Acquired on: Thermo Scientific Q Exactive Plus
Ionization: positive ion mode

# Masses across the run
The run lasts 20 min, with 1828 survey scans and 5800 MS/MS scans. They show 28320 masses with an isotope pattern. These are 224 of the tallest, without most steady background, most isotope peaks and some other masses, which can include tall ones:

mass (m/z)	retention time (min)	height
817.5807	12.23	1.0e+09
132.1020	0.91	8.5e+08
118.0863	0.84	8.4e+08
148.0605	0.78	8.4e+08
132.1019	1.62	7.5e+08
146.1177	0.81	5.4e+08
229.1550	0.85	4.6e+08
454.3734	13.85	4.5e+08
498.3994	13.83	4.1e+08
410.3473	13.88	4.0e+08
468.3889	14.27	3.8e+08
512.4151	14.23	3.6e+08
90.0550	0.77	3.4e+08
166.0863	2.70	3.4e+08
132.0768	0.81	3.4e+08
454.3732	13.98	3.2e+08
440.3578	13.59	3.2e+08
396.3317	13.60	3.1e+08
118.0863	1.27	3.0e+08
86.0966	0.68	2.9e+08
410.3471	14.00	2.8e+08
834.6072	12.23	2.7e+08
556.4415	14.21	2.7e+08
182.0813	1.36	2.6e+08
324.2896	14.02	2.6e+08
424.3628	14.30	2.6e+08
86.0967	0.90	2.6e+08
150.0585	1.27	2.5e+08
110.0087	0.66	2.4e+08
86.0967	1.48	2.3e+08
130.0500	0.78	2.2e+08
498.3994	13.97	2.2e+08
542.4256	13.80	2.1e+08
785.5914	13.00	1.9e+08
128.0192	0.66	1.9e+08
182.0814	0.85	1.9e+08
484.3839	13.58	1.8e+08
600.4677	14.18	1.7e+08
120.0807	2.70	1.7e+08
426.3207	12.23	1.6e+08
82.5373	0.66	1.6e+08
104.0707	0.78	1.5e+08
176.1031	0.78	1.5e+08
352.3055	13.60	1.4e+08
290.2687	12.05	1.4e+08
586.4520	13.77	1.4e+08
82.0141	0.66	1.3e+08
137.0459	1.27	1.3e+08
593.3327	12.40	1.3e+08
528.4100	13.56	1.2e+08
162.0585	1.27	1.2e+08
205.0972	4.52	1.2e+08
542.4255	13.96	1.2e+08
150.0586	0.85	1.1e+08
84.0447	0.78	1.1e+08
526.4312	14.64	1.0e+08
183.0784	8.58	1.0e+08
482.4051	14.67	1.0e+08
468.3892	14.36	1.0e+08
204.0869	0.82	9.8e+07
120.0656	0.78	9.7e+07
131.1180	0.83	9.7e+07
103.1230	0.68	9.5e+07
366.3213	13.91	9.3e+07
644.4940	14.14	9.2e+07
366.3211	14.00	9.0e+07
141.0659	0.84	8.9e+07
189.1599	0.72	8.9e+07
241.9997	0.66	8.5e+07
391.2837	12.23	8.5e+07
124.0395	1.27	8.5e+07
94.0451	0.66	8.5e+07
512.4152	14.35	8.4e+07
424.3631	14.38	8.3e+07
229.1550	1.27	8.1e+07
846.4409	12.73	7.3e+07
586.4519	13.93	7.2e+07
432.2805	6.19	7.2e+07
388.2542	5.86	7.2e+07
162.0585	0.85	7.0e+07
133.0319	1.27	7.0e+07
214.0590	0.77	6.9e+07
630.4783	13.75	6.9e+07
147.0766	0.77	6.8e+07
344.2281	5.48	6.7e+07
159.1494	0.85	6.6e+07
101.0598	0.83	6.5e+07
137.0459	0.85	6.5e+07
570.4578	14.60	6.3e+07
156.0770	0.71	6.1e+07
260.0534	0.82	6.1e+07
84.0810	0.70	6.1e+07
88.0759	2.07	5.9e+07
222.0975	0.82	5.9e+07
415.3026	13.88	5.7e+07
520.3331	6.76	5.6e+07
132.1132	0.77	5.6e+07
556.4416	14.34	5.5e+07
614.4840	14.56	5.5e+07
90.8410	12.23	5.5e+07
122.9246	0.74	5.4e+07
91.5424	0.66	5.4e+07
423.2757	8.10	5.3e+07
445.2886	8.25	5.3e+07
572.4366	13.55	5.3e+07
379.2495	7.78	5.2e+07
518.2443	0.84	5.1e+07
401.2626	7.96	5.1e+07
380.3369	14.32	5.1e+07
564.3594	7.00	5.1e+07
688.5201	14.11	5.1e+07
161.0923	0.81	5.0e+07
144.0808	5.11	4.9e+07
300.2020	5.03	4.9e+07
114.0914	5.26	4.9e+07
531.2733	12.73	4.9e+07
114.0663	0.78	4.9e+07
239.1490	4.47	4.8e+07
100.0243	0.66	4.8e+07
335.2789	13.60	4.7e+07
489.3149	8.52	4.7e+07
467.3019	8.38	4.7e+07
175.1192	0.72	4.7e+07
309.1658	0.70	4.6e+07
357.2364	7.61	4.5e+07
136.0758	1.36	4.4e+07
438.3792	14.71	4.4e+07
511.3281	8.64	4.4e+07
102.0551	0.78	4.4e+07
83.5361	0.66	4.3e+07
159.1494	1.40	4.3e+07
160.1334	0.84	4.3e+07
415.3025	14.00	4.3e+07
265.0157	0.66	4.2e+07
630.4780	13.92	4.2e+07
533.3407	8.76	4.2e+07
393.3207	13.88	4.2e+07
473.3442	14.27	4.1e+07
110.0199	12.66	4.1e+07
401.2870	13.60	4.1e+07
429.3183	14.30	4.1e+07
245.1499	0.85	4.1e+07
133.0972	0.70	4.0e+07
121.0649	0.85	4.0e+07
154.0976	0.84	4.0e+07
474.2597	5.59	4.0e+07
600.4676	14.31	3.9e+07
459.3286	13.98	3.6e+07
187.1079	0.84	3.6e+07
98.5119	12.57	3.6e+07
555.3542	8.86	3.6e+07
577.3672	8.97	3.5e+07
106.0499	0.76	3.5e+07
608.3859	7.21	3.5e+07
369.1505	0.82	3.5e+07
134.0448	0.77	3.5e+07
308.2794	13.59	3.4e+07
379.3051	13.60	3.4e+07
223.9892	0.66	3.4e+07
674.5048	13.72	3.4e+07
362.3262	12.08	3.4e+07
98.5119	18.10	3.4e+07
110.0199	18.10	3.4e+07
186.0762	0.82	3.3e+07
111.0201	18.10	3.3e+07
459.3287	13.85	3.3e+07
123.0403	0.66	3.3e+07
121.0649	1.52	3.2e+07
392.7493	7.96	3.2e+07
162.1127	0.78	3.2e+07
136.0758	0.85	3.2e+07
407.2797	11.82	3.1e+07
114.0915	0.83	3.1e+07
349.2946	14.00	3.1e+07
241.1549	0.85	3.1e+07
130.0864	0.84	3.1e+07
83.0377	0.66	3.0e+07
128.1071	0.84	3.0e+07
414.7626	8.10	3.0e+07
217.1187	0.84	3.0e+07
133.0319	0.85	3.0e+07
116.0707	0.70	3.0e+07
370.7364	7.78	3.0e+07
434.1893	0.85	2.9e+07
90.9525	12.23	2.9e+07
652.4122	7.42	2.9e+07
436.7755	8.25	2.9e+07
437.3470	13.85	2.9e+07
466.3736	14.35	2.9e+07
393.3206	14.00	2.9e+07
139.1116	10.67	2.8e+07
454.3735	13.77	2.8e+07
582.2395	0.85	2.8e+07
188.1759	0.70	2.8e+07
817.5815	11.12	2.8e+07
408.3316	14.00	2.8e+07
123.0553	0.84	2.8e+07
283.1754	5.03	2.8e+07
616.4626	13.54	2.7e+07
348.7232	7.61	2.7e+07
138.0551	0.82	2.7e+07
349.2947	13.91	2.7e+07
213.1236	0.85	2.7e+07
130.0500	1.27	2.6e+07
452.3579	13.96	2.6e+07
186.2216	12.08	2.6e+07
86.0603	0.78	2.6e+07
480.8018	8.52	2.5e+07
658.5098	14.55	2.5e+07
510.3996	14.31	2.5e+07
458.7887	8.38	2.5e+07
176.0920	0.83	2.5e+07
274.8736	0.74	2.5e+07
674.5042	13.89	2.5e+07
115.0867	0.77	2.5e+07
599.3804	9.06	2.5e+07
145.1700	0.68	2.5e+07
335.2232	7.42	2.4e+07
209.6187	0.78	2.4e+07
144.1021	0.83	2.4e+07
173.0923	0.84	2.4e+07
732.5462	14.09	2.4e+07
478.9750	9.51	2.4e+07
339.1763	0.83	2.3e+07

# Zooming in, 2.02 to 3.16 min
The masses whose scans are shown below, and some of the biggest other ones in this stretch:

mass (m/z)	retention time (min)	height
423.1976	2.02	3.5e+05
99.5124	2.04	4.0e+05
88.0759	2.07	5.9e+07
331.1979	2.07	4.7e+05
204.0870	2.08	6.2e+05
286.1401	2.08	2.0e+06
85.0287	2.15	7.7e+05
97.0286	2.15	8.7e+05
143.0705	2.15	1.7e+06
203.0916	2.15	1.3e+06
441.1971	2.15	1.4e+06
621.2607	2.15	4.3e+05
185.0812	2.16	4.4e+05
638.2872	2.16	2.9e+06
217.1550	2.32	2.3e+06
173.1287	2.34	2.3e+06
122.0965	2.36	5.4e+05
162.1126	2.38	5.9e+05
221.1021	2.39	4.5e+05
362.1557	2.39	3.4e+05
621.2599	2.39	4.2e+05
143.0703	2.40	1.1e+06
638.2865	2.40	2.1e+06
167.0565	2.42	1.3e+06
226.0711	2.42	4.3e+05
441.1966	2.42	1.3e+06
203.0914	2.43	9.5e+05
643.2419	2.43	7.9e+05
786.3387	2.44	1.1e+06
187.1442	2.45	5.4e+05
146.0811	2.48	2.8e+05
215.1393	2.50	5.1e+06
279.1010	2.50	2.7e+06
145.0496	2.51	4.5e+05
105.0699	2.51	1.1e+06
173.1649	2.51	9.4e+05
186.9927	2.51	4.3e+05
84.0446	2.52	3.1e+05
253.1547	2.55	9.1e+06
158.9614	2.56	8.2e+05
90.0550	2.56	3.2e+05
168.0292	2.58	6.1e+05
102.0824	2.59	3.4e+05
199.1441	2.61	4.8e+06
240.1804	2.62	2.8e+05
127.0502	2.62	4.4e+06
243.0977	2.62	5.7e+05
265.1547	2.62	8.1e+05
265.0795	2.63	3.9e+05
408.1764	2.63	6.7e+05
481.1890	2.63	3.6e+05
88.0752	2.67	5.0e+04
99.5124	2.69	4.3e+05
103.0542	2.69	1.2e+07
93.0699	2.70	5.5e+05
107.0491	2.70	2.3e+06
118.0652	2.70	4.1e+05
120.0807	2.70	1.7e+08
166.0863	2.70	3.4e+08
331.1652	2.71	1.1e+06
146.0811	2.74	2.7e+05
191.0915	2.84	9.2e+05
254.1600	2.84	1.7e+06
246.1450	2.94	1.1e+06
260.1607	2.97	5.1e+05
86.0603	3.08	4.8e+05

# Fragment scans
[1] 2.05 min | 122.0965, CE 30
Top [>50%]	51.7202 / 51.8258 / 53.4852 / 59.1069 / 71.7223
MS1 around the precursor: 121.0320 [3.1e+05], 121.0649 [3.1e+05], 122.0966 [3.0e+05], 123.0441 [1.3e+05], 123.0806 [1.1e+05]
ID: Ion formula probably C8H12N+. This scan alone may not settle the call. Much of the strong signal is not assigned to this ion.

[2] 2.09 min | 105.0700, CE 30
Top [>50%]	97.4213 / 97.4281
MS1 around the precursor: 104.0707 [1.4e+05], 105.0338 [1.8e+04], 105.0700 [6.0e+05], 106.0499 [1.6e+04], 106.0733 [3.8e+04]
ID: Composition C8H9+; not identified further. May be an in-source fragment. Much of the strong signal is not assigned to this ion.

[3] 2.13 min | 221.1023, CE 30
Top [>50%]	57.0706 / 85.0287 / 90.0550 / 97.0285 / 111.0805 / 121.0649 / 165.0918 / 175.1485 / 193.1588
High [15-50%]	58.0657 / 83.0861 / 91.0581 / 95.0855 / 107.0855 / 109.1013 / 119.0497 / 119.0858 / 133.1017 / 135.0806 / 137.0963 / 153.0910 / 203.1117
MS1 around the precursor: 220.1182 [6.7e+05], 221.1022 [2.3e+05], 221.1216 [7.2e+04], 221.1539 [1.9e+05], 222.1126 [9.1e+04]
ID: Ion formula probably C9H17O6+. (p = 0.70) The spectrum may be mixed.
Assigned peaks: 57.0706 = C4H9+ loss of C5H8O6; 83.0861 = C6H11+ loss of C3H6O6; 85.0287 = C4H5O2+ loss of C5H12O4; 95.0855 = C7H11+ loss of C2H6O6; 97.0285 = C5H5O2+; 107.0855 = C8H11+; 109.1013 = C8H13+ loss of CH4O6; 111.0805 = C7H11O+ loss of C2H6O5; 119.0497 = C8H7O+; 121.0649 = C8H9O+

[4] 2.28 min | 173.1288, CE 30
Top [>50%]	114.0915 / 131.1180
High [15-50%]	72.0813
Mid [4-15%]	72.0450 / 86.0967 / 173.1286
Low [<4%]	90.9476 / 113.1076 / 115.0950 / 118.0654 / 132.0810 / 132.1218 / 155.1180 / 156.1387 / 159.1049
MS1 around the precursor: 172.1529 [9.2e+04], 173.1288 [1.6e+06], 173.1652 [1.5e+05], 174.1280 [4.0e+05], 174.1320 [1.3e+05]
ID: C8H16N2O2, seen as [M+H]+. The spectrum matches N-(4-acetamidobutyl)acetamide, CC(=O)NCCCCNC(C)=O (MSI level 2).
Assigned peaks: 72.0450 = C3H6NO+ loss of C5H11NO; 72.0813 = C4H10N+ loss of C4H7NO2; 86.0967 = C5H12N+ loss of C3H5NO2; 113.1076 = C6H13N2+ loss of C2H4O2; 114.0915 = C6H12NO+ (*CCCCNC(C)=O); 131.1180 = C6H15N2O+ loss of C2H2O; 155.1180 = C8H15N2O+ loss of H2O; 173.1286 = precursor

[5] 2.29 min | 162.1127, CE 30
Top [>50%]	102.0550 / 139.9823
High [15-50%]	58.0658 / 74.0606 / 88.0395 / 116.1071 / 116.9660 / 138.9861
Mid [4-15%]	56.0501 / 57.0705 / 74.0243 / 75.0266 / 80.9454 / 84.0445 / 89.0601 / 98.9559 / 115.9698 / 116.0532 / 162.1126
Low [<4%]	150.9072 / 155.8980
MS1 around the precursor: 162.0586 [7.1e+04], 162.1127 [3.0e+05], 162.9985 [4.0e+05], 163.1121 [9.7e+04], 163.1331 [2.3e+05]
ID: Composition C7H16NO3+; not identified further. (p = 0.98).
Assigned peaks: 56.0501 = C3H6N+ loss of C4H10O3; 57.0705 = C4H9+ loss of C3H7NO3; 58.0658 = C3H8N+ loss of C4H8O3; 74.0243 = C2H4NO2+ loss of C5H12O; 74.0606 = C3H8NO+ loss of C4H8O2; 84.0445 = C4H6NO+; 88.0395 = C3H6NO2+ loss of C4H10O; 89.0601 = C4H9O2+ loss of C3H7NO; 102.0550 = C4H8NO2+ loss of C3H8O; 116.1071 = C6H14NO+ loss of CH2O2; 162.1126 = precursor

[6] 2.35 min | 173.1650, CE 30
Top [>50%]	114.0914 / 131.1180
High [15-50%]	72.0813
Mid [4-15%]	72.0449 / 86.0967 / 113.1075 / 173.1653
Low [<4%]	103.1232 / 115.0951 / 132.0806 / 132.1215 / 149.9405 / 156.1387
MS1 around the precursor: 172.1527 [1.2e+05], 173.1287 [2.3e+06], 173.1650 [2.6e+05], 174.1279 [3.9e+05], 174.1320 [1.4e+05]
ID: C9H21N2O+; most likely C9H20N2O as [M+H]+. No structure assigned. (p = 0.95). Class: Carboximidic acids and derivatives.
Assigned peaks: 72.0449 = C3H6NO+ loss of C6H15N; 72.0813 = C4H10N+ loss of C5H11NO; 86.0967 = C5H12N+ loss of C4H9NO; 113.1075 = C6H13N2+ loss of C3H8O; 114.0914 = C6H12NO+ loss of C3H9N; 131.1180 = C6H15N2O+ loss of C3H6; 173.1653 = precursor
Ranked candidates for C9H20N2O [M+H]+: N-(5-aminopentyl)butanamide, CCCC(=O)NCCCCCN (in silico) 0.10; N-(5-aminopentyl)-2-methylpropanamide, CC(C)C(=O)NCCCCCN 0.09; not listed 0.81

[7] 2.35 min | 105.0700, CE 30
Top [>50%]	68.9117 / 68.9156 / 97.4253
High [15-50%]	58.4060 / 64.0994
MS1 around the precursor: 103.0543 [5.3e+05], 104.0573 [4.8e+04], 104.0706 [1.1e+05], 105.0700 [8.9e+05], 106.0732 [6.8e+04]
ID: Composition C8H9+; not identified further. May be an in-source fragment. Much of the strong signal is not assigned to this ion.

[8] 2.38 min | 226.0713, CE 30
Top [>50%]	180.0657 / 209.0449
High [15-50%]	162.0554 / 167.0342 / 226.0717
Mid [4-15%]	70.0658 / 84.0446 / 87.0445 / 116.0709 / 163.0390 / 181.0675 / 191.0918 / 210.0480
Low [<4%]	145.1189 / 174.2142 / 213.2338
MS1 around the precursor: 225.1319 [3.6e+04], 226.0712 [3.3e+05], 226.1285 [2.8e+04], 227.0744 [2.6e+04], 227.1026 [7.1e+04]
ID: Tentatively 3-carboxytyrosine, NC(Cc1ccc(O)c(C(=O)O)c1)C(=O)O (C10H11NO5, [M+H]+). (p = 0.54).
Assigned peaks: 70.0658 = C4H8N+ loss of C6H4O5; 84.0446 = C4H6NO+ loss of C6H6O4; 87.0445 = C4H7O2+ loss of C6H5NO3; 162.0554 = C9H8NO2+ loss of CH2O2 + H2O; 163.0390 = C9H7O3+ loss of CH5NO2; 167.0342 = C8H7O4+ loss of C2H5NO; 180.0657 = C9H10NO3+ loss of CH2O2; 209.0449 = C10H9O5+ loss of NH3; 226.0717 = precursor
Ranked candidates for C10H11NO5 [M+H]+: 3-carboxytyrosine, NC(Cc1ccc(O)c(C(=O)O)c1)C(=O)O 0.54; not listed 0.46

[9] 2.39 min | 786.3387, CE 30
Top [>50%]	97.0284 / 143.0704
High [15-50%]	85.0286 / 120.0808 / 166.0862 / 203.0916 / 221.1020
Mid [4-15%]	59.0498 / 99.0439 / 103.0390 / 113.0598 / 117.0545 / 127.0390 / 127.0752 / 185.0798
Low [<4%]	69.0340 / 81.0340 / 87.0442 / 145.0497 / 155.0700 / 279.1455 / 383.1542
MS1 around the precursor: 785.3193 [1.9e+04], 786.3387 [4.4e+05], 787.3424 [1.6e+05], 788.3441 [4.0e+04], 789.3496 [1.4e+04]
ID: Low-mass fragments fit 143.0704 C7H11O3+, 127.0390 C6H7O3+, 120.0808 C8H10N+, 117.0545 C5H9O3+, 103.0390 C4H7O3+, 97.0284 C5H5O2+, 85.0286 C4H5O2+, 59.0498 C3H7O+.

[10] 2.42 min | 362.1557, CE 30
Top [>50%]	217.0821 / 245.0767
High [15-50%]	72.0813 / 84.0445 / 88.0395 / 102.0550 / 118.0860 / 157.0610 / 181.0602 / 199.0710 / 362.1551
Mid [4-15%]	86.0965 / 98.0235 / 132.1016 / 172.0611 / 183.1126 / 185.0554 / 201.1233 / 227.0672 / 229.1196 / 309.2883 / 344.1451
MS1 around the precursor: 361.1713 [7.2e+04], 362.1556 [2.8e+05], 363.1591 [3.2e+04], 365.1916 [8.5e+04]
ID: C14H24N3O8+; most likely C14H23N3O8 as [M+H]+. No structure assigned. (p = 0.98).
Assigned peaks: 72.0813 = C4H10N+; 84.0445 = C4H6NO+; 86.0965 = C5H12N+; 88.0395 = C3H6NO2+; 98.0235 = C4H4NO2+; 102.0550 = C4H8NO2+; 118.0860 = C5H12NO2+; 132.1016 = C6H14NO2+; 157.0610 = C6H9N2O3+; 172.0611 = C7H10NO4+ loss of C7H14N2O4; 181.0602 = C8H9N2O3+ loss of C6H15NO5; 183.1126 = C9H15N2O2+ loss of C5H9NO6; 185.0554 = C7H9N2O4+ loss of C7H15NO4; 199.0710 = C8H11N2O4+ loss of C6H13NO4; 201.1233 = C9H17N2O3+ loss of C5H7NO5; 217.0821 = C8H13N2O5+ loss of C6H11NO3; 227.0672 = C9H11N2O5+ loss of C5H13NO3; 229.1196 = C10H17N2O4+ loss of C4H7NO4; 245.0767 = C9H13N2O6+ loss of C5H11NO2; 344.1451 = C14H22N3O7+ loss of H2O; 362.1551 = precursor
Ranked candidates for C14H23N3O8 [M+H]+: Asp-Glu-Val, CC(C)C(NC(=O)C(CCC(=O)O)NC(=O)C(N)CC(=O)O)C(=O)O 0.48; not listed 0.52

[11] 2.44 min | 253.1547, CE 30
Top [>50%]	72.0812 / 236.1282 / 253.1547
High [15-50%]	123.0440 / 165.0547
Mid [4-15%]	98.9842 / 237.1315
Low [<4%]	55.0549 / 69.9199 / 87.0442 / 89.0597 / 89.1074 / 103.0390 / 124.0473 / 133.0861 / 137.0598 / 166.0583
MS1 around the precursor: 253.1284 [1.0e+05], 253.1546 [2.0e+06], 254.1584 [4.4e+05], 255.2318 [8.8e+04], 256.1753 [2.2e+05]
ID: Likely N-(4-aminobutyl)-3-(3,4-dihydroxyphenyl)propanimidic acid, NCCCCNC(=O)CCc1ccc(O)c(O)c1 (C13H20N2O3, [M+H]+). (p = 0.77). Class: Phenols.
Assigned peaks: 72.0812 = C4H10N+ (*CCCCN); 123.0440 = C7H7O2+ (*Cc1ccc(O)c(O)c1); 165.0547 = C9H9O3+ (*C(=O)CCc1ccc(O)c(O)c1); 236.1282 = C13H18NO3+ loss of NH3; 253.1547 = precursor
Ranked candidates for C13H20N2O3 [M+H]+: N-(4-aminobutyl)-3-(3,4-dihydroxyphenyl)propanimidic acid, NCCCCNC(=O)CCc1ccc(O)c(O)c1 0.77; not listed 0.23

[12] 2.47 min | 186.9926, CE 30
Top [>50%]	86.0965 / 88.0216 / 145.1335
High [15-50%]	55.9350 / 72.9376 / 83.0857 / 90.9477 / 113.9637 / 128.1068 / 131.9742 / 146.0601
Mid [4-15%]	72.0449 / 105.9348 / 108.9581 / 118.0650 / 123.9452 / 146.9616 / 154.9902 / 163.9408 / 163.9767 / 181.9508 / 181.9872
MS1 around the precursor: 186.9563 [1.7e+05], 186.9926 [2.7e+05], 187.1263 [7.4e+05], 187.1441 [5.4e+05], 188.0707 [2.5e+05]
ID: Reads as iron adduct ion (FeC5H9NO3+). (p = 0.89) The spectrum may be mixed.

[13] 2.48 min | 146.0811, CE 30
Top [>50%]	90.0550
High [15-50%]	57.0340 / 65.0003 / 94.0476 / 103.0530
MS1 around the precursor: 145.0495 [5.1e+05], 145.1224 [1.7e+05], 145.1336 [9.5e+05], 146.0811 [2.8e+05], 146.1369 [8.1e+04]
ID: Composition C6H12NO3+; not identified further. (p = 0.98). Class: Carboxylic acids and derivatives.
Assigned peaks: 57.0340 = C3H5O+ loss of C3H7NO2; 90.0550 = C3H8NO2+ loss of C3H4O

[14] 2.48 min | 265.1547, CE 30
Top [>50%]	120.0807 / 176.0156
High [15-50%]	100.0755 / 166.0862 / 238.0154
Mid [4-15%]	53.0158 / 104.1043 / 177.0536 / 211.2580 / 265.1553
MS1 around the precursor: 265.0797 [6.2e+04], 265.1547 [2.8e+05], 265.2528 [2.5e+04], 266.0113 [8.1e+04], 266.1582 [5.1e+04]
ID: C14H21N2O3+; most likely C14H20N2O3 as [M+H]+. No structure assigned. (p = 0.95). Class: Carboxylic acids and derivatives.
Assigned peaks: 100.0755 = C5H10NO+ loss of C9H11NO2; 120.0807 = C8H10N+ loss of C6H11NO3; 166.0862 = C9H12NO2+ loss of C5H9NO; 265.1553 = precursor
Ranked candidates for C14H20N2O3 [M+H]+: 2-(4-aminopentanoylamino)-3-phenylpropanoic acid, CC(N)CCC(=O)NC(Cc1ccccc1)C(=O)O 0.14; 2-(5-aminopentanoylamino)-3-phenylpropanoic acid, NCCCCC(=O)NC(Cc1ccccc1)C(=O)O 0.14; 2-[(4-amino-2-methylbutanoyl)amino]-3-phenylpropanoic acid, CC(CCN)C(=O)NC(Cc1ccccc1)C(=O)O 0.04; not listed 0.68

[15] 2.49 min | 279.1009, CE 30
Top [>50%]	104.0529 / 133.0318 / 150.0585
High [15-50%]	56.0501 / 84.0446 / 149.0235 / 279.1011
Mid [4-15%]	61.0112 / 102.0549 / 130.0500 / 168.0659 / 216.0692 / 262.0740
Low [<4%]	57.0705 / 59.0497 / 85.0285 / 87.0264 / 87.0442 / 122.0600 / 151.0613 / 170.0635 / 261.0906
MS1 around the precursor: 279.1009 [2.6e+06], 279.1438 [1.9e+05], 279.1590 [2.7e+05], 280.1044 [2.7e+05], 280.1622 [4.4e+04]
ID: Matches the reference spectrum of gamma-Glutamylmethionine. Formula C10H18N2O5S, ion [M+H]+, structure C(O)(CCC(N)C(=O)O)=NC(CCSC)C(=O)O. Class: Organic acids and derivatives > Carboxylic acids and derivatives.
Assigned peaks: 56.0501 = C3H6N+; 61.0112 = C2H5S+; 84.0446 = C4H6NO+ loss of C6H13NO4S; 85.0285 = C4H5O2+ loss of C6H14N2O3S; 87.0264 = C4H7S+ loss of C6H12N2O5; 102.0549 = C4H8NO2+ (*CCC(N)C(=O)O); 104.0529 = C4H10NS+ loss of C6H9NO5; 122.0600 = C7H8NO+; 130.0500 = C5H8NO3+ loss of C5H11NO2S; 133.0318 = C5H9O2S+ (*C(CCSC)C(=O)O); 150.0585 = C5H12NO2S+ loss of C5H7NO3; 168.0659 = C8H10NO3+; 170.0635 = C8H12NOS+ loss of C2H7NO4; 216.0692 = C9H14NO3S+ loss of CH5NO2; 261.0906 = C10H17N2O4S+ loss of H2O; 262.0740 = C10H16NO5S+ loss of NH3; 279.1011 = precursor

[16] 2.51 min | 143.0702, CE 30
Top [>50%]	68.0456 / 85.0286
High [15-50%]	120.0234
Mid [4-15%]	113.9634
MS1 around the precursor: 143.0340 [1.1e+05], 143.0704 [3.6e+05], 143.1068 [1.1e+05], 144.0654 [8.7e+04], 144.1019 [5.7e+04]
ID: Ion formula probably C7H11O3+.

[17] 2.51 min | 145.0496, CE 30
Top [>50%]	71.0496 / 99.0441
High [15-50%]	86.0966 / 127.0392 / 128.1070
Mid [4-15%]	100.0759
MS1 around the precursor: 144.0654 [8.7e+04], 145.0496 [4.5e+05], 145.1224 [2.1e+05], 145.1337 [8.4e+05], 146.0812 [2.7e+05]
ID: Losses from the precursor: CH2O2 to 99.0441, C2H2O3 to 71.0496. Low-mass fragments fit 127.0392 C6H7O3+, 99.0441 C5H7O2+, 71.0496 C4H7O+. The spectrum may be mixed.

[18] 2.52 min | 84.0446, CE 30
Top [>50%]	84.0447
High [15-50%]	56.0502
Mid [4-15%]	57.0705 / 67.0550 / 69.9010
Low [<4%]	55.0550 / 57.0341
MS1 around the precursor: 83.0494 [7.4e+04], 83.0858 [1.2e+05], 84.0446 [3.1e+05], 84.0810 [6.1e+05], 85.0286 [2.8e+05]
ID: Ion formula probably C4H6NO+. (p = 0.56) The spectrum may be mixed.
Assigned peaks: 56.0502 = C3H6N+ loss of CO; 57.0341 = C3H5O+ loss of HCN; 84.0447 = precursor

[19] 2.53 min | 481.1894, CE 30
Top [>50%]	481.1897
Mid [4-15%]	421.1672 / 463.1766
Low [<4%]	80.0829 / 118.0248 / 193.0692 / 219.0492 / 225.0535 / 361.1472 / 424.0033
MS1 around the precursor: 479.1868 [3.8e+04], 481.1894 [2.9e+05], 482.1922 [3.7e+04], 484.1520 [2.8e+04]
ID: C18H34NaO13+; most likely C18H34O13 as [M+Na]+. No structure assigned. This scan alone may not settle the call. (p = 0.90).
Assigned peaks: 219.0492 = C8H11O7+; 361.1472 = C14H26NaO9+ loss of C4H8O4; 421.1672 = C16H30NaO11+ loss of C2H4O2; 481.1897 = precursor

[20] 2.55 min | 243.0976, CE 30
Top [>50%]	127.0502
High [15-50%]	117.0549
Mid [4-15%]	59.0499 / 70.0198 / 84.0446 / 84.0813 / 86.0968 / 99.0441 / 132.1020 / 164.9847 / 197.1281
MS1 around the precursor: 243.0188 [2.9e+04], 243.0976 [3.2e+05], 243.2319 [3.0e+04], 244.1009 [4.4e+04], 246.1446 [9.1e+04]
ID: Likely Thymidine, Cc1cn(C2CC(O)C(CO)O2)c(=O)[nH]c1=O (C10H14N2O5, [M+H]+). (p = 0.77). Class: Pyrimidine nucleosides.
Assigned peaks: 59.0499 = C3H7O+ loss of C7H8N2O4; 84.0446 = C4H6NO+ loss of C6H9NO4; 84.0813 = C5H10N+ loss of C5H5NO5; 86.0968 = C5H12N+ loss of C5H3NO5; 99.0441 = C5H7O2+ loss of C5H8N2O3; 117.0549 = C5H9O3+ (*C1CC(O)C(CO)O1); 127.0502 = C5H7N2O2+ (*n1cc(C)c(=O)[nH]c1=O)
Ranked candidates for C10H14N2O5 [M+H]+: Thymidine, Cc1cn(C2CC(O)C(CO)O2)c(=O)[nH]c1=O 0.77; CC=C1C(=O)NC(=O)N1C1CC(O)C(CO)O1 0.04; not listed 0.19

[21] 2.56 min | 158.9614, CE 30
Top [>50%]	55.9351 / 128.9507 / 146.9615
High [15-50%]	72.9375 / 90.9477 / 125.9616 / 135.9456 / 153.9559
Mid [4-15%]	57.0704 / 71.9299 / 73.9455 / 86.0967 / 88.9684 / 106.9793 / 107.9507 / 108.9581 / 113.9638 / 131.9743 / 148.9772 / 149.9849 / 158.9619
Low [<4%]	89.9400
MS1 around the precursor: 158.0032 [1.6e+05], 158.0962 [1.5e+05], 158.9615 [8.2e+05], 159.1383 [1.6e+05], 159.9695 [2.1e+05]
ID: Likely salt cluster ion. (p = 0.80)

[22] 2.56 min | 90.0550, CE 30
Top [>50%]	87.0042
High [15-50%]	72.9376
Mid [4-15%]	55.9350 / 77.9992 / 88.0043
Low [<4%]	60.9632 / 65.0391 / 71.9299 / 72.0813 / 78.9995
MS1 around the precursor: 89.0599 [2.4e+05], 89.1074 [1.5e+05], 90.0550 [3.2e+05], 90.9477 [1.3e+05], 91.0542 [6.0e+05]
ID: Composition C3H8NO2+; not identified further. Much of the strong signal is not assigned to this ion.

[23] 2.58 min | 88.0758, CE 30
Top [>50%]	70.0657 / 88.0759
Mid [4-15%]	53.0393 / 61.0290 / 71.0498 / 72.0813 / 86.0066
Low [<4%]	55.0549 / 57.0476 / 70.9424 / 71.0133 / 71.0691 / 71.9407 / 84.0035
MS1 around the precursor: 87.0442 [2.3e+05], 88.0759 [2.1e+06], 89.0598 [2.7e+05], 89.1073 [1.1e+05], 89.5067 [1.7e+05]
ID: C4H10NO+; most likely C4H9NO as [M+H]+. No structure assigned. (p = 0.89).
Assigned peaks: 53.0393 = C4H5+ loss of H2O + NH3; 70.0657 = C4H8N+ loss of H2O; 71.0498 = C4H7O+ loss of NH3; 88.0759 = precursor

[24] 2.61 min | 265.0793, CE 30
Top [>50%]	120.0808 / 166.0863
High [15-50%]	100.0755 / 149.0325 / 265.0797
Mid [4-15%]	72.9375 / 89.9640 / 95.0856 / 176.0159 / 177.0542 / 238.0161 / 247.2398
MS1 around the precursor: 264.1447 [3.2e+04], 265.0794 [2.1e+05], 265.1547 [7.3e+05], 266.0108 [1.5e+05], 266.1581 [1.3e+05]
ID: Comes out with scan 20, and the two masses fit one molecule, C10H14N2O5, as [M+H]+ there and [M+Na]+ here. Tentatively Thymidine, Cc1cn(C2CC(O)C(CO)O2)c(=O)[nH]c1=O (C10H14N2O5, [M+Na]+). (p = 0.67) The spectrum may be mixed.
Assigned peaks: 95.0856 = C7H11+ loss of C3H3N2NaO5; 100.0755 = C5H10NO+ loss of C5H4NNaO4; 120.0808 = C8H10N+ loss of C2H4NNaO5; 149.0325 = C5H6N2NaO2+ loss of C5H8O3; 166.0863 = C9H12NO2+ loss of CH2NNaO3; 177.0542 = C10H9O3+; 265.0797 = precursor
Ranked candidates for C10H14N2O5 [M+Na]+: Thymidine, Cc1cn(C2CC(O)C(CO)O2)c(=O)[nH]c1=O 0.67; not listed 0.33

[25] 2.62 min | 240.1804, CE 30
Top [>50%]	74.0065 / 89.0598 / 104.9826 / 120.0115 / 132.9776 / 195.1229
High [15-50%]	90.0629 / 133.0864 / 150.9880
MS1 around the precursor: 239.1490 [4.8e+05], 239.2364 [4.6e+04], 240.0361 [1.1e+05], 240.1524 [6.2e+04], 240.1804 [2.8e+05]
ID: Composition C10H26NO5+; not identified further. This scan alone may not settle the call.

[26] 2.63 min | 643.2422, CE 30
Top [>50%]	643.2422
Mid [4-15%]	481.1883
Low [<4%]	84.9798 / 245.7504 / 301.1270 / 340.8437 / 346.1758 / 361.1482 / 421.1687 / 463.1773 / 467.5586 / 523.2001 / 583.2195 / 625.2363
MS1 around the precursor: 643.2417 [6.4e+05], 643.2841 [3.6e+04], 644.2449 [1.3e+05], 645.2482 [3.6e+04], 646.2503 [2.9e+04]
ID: C24H44NaO18+; most likely C24H44O18 as [M+Na]+. No structure assigned. This ion alone may not settle the call. (p = 0.83).
Assigned peaks: 421.1687 = C16H30NaO11+; 463.1773 = C18H32NaO12+ loss of C6H12O6; 481.1883 = C18H34NaO13+ loss of C6H10O5; 583.2195 = C22H40NaO16+ loss of C2H4O2; 643.2422 = precursor

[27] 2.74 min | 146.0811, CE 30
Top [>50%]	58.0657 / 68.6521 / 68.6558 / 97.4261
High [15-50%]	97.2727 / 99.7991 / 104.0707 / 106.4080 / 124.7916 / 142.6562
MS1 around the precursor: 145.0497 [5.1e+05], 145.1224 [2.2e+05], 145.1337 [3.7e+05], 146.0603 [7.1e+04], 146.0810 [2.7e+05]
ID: Composition C6H12NO3+; not identified further. This scan alone may not settle the call. Much of the strong signal is not assigned to this ion.

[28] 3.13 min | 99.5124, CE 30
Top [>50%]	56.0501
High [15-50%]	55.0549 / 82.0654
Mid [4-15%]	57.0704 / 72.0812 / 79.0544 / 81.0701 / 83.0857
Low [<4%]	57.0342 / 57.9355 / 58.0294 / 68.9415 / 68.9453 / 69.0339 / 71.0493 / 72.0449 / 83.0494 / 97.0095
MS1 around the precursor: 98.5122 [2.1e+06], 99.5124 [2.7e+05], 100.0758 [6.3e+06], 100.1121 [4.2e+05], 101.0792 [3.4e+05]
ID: Not annotated. The spectrum may be mixed.

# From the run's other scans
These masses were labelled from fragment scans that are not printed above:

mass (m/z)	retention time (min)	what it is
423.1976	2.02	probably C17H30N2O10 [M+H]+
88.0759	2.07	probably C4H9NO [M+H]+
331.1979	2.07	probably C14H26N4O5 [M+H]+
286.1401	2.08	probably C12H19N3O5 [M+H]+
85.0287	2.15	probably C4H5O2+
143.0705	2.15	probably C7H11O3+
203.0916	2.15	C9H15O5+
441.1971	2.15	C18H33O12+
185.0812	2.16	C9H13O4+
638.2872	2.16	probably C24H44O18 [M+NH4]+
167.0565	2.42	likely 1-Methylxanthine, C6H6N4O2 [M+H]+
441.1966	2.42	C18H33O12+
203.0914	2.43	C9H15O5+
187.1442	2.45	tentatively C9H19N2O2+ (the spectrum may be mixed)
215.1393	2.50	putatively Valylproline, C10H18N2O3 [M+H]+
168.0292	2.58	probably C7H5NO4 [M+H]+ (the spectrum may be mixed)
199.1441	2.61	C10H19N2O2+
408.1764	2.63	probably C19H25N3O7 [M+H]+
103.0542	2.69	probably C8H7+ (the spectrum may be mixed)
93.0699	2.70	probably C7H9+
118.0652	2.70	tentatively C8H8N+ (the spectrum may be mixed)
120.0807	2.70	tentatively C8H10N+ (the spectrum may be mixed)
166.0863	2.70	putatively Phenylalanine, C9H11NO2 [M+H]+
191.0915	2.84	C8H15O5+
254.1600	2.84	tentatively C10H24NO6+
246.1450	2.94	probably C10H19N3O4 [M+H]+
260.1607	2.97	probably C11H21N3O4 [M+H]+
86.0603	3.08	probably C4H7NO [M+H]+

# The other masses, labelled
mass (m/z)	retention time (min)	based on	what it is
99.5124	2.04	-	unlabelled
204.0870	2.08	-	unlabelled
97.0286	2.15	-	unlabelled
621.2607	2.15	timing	probably [M+H]+ of the molecule that gives 638.2872 (C24H44O18)
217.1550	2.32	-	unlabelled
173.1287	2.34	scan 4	putatively N-(4-acetamidobutyl)acetamide, C8H16N2O2 [M+H]+
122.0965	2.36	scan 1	tentatively C8H12N+ (the spectrum may be mixed)
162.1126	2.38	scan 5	C7H16NO3+
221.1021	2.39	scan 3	tentatively C9H17O6+ (the spectrum may be mixed)
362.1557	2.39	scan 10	probably C14H23N3O8 [M+H]+
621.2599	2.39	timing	probably [M+H]+ of the molecule that gives 643.2419 (C24H44O18)
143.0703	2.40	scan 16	tentatively C7H11O3+
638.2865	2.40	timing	probably [M+NH4]+ of the molecule that gives 643.2419 (C24H44O18)
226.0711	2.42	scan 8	tentatively 3-carboxytyrosine, C10H11NO5 [M+H]+
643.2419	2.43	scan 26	probably C24H44O18 [M+Na]+
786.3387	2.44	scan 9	unlabelled
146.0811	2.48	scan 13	C6H12NO3+
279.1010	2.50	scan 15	putatively gamma-Glutamylmethionine, C10H18N2O5S [M+H]+
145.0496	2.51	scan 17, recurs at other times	unlabelled (perhaps background, or a peak's tail)
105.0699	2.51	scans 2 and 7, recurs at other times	probably C8H9+ (the spectrum may be mixed) (perhaps background, or a peak's tail)
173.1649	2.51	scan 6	probably C9H20N2O [M+H]+
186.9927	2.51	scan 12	probably an iron adduct ion
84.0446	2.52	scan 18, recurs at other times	tentatively C4H6NO+ (the spectrum may be mixed) (perhaps background, or a peak's tail)
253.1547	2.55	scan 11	likely N-(4-aminobutyl)-3-(3,4-dihydroxyphenyl)propanimidic acid, C13H20N2O3 [M+H]+
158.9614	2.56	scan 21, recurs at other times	probably a salt cluster ion (perhaps background, or a peak's tail)
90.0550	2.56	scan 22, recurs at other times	probably C3H8NO2+ (the spectrum may be mixed) (perhaps background, or a peak's tail)
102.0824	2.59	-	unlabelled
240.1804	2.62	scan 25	probably C10H26NO5+
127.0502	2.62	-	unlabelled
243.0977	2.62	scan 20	likely Thymidine, C10H14N2O5 [M+H]+
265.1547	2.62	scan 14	probably C14H20N2O3 [M+H]+
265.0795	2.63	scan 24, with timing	probably [M+Na]+ of the molecule that gives 243.0977 (likely Thymidine)
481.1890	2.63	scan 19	probably C18H34O13 [M+Na]+
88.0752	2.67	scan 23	probably C4H9NO [M+H]+
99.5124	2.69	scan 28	unlabelled
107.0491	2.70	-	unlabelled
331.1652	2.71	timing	probably [2M+H]+ of the molecule that gives 166.0863 (putatively Phenylalanine)
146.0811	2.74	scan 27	probably C6H12NO3+ (the spectrum may be mixed)

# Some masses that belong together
- At 2.16 min, 2 masses probably come from one molecule, C24H44O18: 638.2872 [M+NH4]+ and 621.2607 [M+H]+.
- At 2.43 min, 3 masses probably come from one molecule, C24H44O18: 643.2419 [M+Na]+, 621.2599 [M+H]+ and 638.2865 [M+NH4]+.
- At 2.62 min, 2 masses probably come from one molecule, likely Thymidine (C10H14N2O5): 243.0977 [M+H]+ and 265.0795 [M+Na]+.
- At 2.70 min, 2 masses probably come from one molecule, putatively Phenylalanine (C9H11NO2): 166.0863 [M+H]+ and 331.1652 [2M+H]+.